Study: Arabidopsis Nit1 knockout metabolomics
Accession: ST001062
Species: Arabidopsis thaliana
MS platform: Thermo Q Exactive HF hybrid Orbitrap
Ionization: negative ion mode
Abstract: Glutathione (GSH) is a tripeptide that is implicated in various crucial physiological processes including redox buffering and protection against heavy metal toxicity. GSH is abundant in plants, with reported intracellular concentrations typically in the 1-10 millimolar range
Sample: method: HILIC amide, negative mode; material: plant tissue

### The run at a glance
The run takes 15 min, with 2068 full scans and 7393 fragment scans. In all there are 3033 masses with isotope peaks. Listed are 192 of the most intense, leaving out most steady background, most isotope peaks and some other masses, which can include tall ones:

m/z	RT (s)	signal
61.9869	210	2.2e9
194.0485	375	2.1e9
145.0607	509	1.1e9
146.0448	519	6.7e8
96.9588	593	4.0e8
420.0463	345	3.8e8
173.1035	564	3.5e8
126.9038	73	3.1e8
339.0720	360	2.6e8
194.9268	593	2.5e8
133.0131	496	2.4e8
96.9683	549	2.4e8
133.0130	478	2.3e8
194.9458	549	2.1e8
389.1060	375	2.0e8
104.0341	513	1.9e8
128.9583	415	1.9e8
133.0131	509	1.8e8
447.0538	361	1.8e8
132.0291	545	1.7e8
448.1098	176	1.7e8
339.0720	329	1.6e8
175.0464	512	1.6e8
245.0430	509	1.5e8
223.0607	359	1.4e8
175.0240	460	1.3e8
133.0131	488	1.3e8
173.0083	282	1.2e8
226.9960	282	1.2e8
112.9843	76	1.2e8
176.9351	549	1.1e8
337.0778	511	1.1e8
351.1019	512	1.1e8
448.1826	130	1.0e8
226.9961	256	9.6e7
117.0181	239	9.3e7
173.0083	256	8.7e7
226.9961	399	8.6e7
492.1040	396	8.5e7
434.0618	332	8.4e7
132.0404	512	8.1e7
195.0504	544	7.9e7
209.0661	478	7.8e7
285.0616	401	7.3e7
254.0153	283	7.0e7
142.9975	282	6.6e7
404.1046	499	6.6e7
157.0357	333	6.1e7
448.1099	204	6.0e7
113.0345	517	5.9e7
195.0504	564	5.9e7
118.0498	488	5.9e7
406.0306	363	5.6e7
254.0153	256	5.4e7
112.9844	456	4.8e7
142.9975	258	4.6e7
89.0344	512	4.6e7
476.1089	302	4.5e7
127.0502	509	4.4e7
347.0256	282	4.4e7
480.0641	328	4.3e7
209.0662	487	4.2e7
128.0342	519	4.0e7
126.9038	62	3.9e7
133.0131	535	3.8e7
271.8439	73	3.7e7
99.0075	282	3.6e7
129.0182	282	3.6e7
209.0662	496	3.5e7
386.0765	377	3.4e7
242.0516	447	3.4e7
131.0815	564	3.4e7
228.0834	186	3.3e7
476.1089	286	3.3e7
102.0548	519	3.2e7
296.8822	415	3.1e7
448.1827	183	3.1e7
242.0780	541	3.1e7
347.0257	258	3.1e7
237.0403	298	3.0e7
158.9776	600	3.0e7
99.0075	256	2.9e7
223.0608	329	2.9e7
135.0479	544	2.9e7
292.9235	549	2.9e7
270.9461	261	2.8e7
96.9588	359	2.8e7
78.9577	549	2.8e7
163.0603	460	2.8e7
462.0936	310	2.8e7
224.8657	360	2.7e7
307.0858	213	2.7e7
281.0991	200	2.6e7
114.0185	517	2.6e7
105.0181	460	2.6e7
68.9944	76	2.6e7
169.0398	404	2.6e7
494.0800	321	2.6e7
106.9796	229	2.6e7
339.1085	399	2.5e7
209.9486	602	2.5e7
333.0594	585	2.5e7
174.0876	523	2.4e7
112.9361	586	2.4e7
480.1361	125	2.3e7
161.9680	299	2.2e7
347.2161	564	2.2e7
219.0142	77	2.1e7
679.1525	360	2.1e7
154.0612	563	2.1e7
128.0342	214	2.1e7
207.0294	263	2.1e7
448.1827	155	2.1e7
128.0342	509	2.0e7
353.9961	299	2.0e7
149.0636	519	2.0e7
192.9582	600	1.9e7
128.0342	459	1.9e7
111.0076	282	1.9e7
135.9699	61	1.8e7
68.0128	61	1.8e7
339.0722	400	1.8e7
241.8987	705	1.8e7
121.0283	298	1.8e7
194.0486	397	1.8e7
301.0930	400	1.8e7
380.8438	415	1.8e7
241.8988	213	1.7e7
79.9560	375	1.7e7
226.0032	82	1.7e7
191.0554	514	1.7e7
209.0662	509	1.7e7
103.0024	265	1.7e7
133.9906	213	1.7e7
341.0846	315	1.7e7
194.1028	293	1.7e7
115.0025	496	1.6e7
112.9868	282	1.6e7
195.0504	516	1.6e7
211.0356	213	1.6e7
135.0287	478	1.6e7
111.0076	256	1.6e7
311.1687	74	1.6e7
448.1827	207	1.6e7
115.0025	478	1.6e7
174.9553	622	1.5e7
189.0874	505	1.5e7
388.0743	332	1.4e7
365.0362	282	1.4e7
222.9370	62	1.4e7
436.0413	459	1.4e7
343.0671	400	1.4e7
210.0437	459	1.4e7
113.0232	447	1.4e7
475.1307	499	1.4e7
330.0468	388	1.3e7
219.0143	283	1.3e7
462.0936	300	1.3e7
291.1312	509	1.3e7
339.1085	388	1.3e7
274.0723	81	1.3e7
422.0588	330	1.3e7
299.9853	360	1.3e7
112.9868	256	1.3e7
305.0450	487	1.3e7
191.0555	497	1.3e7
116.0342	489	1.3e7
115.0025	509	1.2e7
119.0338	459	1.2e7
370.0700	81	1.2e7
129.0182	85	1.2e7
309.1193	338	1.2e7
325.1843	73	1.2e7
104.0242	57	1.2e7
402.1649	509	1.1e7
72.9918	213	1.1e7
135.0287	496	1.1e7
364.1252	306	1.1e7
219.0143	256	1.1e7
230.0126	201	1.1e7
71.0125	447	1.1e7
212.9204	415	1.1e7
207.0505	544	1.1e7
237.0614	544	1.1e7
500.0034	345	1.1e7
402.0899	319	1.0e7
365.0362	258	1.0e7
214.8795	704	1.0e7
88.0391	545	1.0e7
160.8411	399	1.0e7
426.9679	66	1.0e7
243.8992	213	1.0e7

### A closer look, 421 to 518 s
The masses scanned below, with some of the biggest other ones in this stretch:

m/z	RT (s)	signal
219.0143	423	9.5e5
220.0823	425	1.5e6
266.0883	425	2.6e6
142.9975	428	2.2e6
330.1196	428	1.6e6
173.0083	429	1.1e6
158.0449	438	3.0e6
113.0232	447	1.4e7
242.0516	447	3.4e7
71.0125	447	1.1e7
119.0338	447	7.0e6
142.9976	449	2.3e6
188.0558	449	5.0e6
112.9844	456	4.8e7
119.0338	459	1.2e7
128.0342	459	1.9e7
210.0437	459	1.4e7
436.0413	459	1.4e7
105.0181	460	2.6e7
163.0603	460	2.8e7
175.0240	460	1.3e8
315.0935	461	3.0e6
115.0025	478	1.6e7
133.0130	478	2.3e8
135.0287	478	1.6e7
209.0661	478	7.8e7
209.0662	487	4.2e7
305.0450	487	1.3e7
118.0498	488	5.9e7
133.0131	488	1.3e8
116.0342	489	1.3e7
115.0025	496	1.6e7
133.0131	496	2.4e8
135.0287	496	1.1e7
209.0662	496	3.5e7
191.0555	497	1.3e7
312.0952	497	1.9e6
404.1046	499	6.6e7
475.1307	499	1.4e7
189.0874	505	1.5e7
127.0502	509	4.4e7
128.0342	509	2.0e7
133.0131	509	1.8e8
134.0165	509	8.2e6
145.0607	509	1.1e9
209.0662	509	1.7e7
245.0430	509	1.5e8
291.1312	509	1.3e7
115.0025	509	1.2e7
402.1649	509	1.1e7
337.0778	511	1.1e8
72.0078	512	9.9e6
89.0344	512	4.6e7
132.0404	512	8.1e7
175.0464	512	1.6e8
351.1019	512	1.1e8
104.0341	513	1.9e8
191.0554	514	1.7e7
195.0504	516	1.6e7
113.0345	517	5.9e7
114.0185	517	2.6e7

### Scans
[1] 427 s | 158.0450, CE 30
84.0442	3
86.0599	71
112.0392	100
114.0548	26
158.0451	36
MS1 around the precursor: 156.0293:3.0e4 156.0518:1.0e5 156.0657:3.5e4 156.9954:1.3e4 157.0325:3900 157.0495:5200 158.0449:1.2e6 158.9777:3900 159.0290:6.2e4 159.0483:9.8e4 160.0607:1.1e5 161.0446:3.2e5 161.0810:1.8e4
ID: The ion is C6H8NO4-. (p = 1.00)

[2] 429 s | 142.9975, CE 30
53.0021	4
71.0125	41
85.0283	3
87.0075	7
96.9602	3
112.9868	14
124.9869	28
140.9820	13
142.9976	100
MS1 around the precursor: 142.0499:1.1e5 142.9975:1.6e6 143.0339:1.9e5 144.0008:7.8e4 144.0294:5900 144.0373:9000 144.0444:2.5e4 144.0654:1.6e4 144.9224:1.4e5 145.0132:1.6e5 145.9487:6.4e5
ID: The ion is C5H3O5-. (p = 1.00)

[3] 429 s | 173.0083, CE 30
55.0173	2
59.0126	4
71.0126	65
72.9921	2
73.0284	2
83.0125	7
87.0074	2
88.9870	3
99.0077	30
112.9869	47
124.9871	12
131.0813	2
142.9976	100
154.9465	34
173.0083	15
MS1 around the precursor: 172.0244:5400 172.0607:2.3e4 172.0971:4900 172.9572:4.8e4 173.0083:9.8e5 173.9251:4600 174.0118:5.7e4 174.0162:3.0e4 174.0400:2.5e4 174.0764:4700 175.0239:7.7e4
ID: [M-H]-, C6H6O6, O=C1OC(C(O)CO)C(=O)C1=O, Dehydroascorbic acid [level 2]. Compound class: Organoheterocyclic compounds > Lactones.

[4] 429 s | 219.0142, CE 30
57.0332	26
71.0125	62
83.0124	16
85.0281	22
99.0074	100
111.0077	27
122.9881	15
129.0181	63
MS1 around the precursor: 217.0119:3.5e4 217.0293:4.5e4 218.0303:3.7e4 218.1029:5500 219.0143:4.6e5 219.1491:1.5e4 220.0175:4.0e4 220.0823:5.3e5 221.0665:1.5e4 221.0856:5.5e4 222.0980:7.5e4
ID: The ion is C7H7O8-. (p = 0.99)

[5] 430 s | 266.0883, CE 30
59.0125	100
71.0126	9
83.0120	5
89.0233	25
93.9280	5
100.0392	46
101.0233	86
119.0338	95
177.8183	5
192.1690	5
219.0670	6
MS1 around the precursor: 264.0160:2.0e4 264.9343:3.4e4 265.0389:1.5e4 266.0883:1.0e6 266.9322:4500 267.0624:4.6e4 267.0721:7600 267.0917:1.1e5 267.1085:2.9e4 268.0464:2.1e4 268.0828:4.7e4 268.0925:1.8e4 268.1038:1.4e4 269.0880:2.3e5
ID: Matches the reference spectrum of N-acetylglucosamine. Formula C8H15NO6, ion [M+HCOO]-, structure CC(O)=NC1C(O)OC(CO)C(O)C1O. Alternative with the same formula: N-Acetyl-D-Mannosamine (CC(=O)NC(C=O)C(O)C(O)C(O)CO). Class: Organic oxygen compounds / Organooxygen compounds.

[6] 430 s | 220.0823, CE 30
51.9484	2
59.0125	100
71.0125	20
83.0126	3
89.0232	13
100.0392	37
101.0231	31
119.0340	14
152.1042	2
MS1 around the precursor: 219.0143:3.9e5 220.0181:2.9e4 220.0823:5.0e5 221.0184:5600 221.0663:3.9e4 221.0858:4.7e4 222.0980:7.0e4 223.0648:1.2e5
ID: Elutes with scan 5, and the two masses fit one molecule, C8H15NO6, as [M+HCOO]- there and [M-H]- here. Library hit: N-acetylglucosamine; C8H15NO6; [M-H]-; OC1OC(CO)C(O)C(O)C1N=C(C)O. Could also be N-Acetyl-D-Mannosamine (CC(=O)NC(C=O)C(O)C(O)C(O)CO). Compound class: Organooxygen compounds.

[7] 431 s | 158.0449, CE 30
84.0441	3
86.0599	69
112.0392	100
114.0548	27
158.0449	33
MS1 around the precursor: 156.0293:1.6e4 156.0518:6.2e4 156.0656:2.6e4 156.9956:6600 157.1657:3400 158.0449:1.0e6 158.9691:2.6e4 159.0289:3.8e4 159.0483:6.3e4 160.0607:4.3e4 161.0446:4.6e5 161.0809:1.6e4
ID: The ion is C6H8NO4-. (p = 1.00)

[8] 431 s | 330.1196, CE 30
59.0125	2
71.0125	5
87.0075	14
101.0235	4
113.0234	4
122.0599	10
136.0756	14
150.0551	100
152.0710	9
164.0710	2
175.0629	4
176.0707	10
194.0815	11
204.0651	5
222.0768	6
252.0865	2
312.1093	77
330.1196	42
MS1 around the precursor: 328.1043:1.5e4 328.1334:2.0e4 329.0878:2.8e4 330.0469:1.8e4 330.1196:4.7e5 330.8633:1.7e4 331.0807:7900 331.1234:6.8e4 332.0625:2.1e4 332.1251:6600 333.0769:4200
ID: C14H20NO8-; most likely C14H21NO8 as [M-H]-. No structure assigned. (p = 1.00). Likely class: Pyridines and derivatives.
Chance of each structure for C14H21NO8 [M-H]-: Pyridoxine + O-Hex, Cc1ncc(COC2OC(CO)C(O)C(O)C2O)c(CO)c1O, p=0.26 | Cc1ncc(COC2(CO)OC(CO)C(O)C2O)c(CO)c1O, p=0.12 | Cc1ncc(COCC2OC(O)C(O)C(O)C2O)c(CO)c1O, p=0.07 | none of these, p=0.55

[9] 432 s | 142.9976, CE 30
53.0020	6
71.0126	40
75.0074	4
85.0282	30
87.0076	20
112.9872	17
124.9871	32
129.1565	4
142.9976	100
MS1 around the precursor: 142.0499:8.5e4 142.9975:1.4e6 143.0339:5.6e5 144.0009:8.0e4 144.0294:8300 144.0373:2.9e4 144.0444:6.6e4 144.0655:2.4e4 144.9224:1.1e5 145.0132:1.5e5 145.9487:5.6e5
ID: The ion is C5H3O5-. (p = 0.99)

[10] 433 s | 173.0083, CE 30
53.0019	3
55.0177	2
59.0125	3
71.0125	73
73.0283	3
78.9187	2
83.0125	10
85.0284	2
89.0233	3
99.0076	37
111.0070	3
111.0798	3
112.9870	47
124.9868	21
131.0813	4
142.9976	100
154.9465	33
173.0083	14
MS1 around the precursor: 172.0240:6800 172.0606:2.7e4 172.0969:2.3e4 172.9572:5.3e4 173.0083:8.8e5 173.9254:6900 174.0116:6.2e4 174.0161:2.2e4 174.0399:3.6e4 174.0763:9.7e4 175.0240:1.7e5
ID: [M-H]- of Dehydroascorbic acid (C6H6O6); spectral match. O=C1OC(C(O)CO)C(=O)C1=O. Compound class: Organoheterocyclic compounds > Lactones.

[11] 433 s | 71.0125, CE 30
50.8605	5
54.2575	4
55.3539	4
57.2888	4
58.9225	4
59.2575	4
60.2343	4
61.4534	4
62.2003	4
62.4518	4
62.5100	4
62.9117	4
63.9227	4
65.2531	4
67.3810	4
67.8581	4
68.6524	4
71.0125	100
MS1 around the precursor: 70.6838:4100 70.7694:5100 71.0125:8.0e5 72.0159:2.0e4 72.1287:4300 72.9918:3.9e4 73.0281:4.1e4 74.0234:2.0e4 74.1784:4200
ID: Likely inorganic or metal-containing ion. (p = 0.65)

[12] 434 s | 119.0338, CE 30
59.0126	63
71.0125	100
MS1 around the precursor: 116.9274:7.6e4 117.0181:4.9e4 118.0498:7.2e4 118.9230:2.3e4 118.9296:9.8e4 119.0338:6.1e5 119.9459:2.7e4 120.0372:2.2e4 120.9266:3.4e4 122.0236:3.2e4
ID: The ion is C4H7O4-. (p = 0.92)

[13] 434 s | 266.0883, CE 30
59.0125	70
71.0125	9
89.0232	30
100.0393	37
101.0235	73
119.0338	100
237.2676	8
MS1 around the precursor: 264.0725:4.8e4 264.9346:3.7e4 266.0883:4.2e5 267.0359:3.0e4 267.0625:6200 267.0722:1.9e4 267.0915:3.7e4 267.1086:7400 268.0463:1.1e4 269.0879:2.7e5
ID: C8H15NO6, seen as [M+HCOO]-. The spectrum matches N-acetylglucosamine, CC(O)=NC1C(O)OC(CO)C(O)C1O (MSI level 2). Could also be N-Acetyl-D-Mannosamine (CC(=O)NC(C=O)C(O)C(O)C(O)CO). Compound class: Organic oxygen compounds > Organooxygen compounds.

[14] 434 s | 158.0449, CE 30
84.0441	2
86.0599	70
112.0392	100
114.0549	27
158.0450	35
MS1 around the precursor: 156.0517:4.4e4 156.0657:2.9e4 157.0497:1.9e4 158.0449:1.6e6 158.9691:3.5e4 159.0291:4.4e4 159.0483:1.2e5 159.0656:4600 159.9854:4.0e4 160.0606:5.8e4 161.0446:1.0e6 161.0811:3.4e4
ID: The ion is C6H8NO4-. (p = 1.00)

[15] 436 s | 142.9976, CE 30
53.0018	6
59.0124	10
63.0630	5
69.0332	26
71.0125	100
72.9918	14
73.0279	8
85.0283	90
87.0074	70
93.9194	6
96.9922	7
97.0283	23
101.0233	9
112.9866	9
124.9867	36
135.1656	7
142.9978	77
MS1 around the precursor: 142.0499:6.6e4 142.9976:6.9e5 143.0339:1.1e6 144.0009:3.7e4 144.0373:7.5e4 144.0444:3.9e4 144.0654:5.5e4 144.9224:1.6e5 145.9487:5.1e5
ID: The ion is C5H3O5-. (p = 1.00)

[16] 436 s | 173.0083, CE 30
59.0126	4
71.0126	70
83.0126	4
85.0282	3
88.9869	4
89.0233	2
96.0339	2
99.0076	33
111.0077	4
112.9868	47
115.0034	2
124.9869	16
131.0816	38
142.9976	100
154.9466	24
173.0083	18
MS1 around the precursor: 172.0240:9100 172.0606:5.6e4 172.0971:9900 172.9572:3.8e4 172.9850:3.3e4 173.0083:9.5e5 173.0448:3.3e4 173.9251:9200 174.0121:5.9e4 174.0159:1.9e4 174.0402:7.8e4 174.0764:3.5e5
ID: C6H6O6, [M-H]-: Dehydroascorbic acid or an isomer (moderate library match). C(O)(CO)C1OC(=O)C(=O)C1=O. Compound class: Organoheterocyclic compounds > Lactones.

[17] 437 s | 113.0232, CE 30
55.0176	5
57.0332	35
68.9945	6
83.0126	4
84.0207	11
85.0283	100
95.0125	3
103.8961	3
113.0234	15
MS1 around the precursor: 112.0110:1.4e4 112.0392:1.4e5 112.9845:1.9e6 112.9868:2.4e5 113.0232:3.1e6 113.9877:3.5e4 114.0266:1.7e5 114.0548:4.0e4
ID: C5H5O3-; most likely C5H6O3 as [M-H]-. No structure assigned. (p = 0.98). Likely class: Organooxygen compounds.
Chance of each structure for C5H6O3 [M-H]-: CC1=C(O)C(=O)CO1, p=0.31 | 3-hydroxy-2-oxopent-3-enal, CC=C(O)C(=O)C=O, p=0.05 | 5-hydroxy-2-oxopent-3-enal, O=CC(=O)C=CCO, p=0.04 | CC1=COC(O)C1=O (in silico), p=0.03 | none of these, p=0.57

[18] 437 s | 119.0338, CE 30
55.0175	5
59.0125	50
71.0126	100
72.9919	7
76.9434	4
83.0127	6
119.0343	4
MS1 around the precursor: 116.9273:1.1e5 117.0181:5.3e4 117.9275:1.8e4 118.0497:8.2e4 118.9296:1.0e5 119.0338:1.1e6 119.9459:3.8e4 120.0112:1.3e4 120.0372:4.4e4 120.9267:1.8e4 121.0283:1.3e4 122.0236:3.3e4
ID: The ion is C4H7O4-. (p = 0.92)

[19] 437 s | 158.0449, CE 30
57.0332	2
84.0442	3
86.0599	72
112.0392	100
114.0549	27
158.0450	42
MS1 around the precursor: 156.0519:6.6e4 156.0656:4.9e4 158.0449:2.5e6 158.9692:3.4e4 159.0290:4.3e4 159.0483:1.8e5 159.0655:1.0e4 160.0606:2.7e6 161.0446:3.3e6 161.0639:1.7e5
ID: The ion is C6H8NO4-. (p = 1.00)

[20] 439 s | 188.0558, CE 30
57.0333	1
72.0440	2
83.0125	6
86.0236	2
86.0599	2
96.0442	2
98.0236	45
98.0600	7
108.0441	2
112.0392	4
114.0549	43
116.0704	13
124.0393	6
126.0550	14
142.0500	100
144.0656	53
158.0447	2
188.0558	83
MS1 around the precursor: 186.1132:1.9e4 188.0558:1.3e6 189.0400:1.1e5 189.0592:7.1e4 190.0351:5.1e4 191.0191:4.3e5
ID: The ion is C7H10NO5-. (p = 0.99)

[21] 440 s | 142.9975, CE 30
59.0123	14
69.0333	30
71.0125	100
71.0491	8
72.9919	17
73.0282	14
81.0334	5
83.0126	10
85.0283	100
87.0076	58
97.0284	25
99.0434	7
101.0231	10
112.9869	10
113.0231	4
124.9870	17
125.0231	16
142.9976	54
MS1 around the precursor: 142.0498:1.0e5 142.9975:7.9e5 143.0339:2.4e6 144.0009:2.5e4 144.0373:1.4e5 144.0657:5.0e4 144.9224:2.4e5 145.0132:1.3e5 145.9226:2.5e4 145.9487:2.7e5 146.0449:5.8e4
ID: The ion is C5H3O5-. (p = 1.00)

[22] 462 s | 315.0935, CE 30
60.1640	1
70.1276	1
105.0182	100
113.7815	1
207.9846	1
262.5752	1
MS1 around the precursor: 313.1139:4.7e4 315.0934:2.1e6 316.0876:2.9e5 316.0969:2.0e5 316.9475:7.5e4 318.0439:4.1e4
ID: Tentative composition C10H19O11-. (p = 0.82)

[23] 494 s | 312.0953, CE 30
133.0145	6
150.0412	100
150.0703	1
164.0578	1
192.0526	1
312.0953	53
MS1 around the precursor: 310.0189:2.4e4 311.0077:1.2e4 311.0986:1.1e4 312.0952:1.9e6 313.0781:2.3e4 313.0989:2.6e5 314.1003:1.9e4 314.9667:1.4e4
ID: Losses from the precursor: C6H10O5 to 150.0412. Formula: undetermined. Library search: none.

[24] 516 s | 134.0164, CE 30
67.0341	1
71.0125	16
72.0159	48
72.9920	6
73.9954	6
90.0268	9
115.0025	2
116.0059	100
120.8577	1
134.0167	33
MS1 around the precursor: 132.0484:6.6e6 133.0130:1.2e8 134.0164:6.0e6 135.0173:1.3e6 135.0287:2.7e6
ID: Losses from the precursor: H2O to 116.0059. Tentative composition C4H5O5-. The selected precursor is its M+1 isotope peak.

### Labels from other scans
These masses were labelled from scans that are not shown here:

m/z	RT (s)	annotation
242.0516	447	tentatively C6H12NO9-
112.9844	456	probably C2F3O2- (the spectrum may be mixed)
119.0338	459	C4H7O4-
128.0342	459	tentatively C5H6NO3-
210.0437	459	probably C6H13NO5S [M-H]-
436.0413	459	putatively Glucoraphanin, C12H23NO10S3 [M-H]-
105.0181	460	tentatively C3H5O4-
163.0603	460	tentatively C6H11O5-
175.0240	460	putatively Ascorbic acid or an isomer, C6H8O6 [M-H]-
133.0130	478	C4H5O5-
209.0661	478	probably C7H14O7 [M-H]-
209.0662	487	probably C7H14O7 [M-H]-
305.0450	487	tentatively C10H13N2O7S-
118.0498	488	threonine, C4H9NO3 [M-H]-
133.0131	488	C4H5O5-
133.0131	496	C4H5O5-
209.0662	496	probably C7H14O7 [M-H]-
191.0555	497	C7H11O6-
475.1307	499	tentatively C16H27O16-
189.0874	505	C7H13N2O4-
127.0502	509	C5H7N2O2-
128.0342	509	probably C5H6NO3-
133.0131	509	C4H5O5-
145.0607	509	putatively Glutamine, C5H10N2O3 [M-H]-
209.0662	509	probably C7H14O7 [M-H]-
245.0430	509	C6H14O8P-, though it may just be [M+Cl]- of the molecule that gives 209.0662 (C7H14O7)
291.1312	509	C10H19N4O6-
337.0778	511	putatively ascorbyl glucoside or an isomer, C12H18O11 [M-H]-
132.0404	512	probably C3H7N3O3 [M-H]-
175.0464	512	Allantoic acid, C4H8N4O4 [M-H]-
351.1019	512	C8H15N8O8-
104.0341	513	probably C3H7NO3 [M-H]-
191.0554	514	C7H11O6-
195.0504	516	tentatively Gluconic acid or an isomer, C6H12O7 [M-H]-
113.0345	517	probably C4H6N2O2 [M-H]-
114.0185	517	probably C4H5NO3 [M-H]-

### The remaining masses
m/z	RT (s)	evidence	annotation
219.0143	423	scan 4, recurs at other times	C7H7O8- (perhaps background, or a peak's tail)
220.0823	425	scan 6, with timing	probably [M-H]- of the molecule that gives 266.0883 (putatively N-acetylglucosamine or an isomer)
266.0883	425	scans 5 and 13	putatively N-acetylglucosamine or an isomer, C8H15NO6 [M+HCOO]-
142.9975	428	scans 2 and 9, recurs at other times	C5H3O5- (perhaps background, or a peak's tail)
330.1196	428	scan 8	probably C14H21NO8 [M-H]-
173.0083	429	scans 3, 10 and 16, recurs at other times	putatively Dehydroascorbic acid, C6H6O6 [M-H]- (perhaps background, or a peak's tail)
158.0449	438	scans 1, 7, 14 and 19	C6H8NO4-
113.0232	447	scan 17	probably C5H6O3 [M-H]-
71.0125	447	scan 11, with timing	probably an in-source fragment of the molecule that gives 119.0338 (C4H7O4-)
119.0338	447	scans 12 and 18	C4H7O4-
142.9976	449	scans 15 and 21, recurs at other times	C5H3O5- (perhaps background, or a peak's tail)
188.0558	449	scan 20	C7H10NO5-
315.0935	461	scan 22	tentatively C10H19O11-
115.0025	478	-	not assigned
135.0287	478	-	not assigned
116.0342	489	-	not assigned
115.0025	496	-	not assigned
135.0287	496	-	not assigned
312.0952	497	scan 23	not assigned
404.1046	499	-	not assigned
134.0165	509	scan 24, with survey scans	probably an isotope peak of 133.0131
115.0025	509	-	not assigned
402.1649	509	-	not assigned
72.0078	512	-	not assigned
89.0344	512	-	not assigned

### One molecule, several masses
- At 425 s, 2 masses probably come from one molecule, putatively N-acetylglucosamine or an isomer (C8H15NO6): 266.0883 [M+HCOO]- and 220.0823 [M-H]-.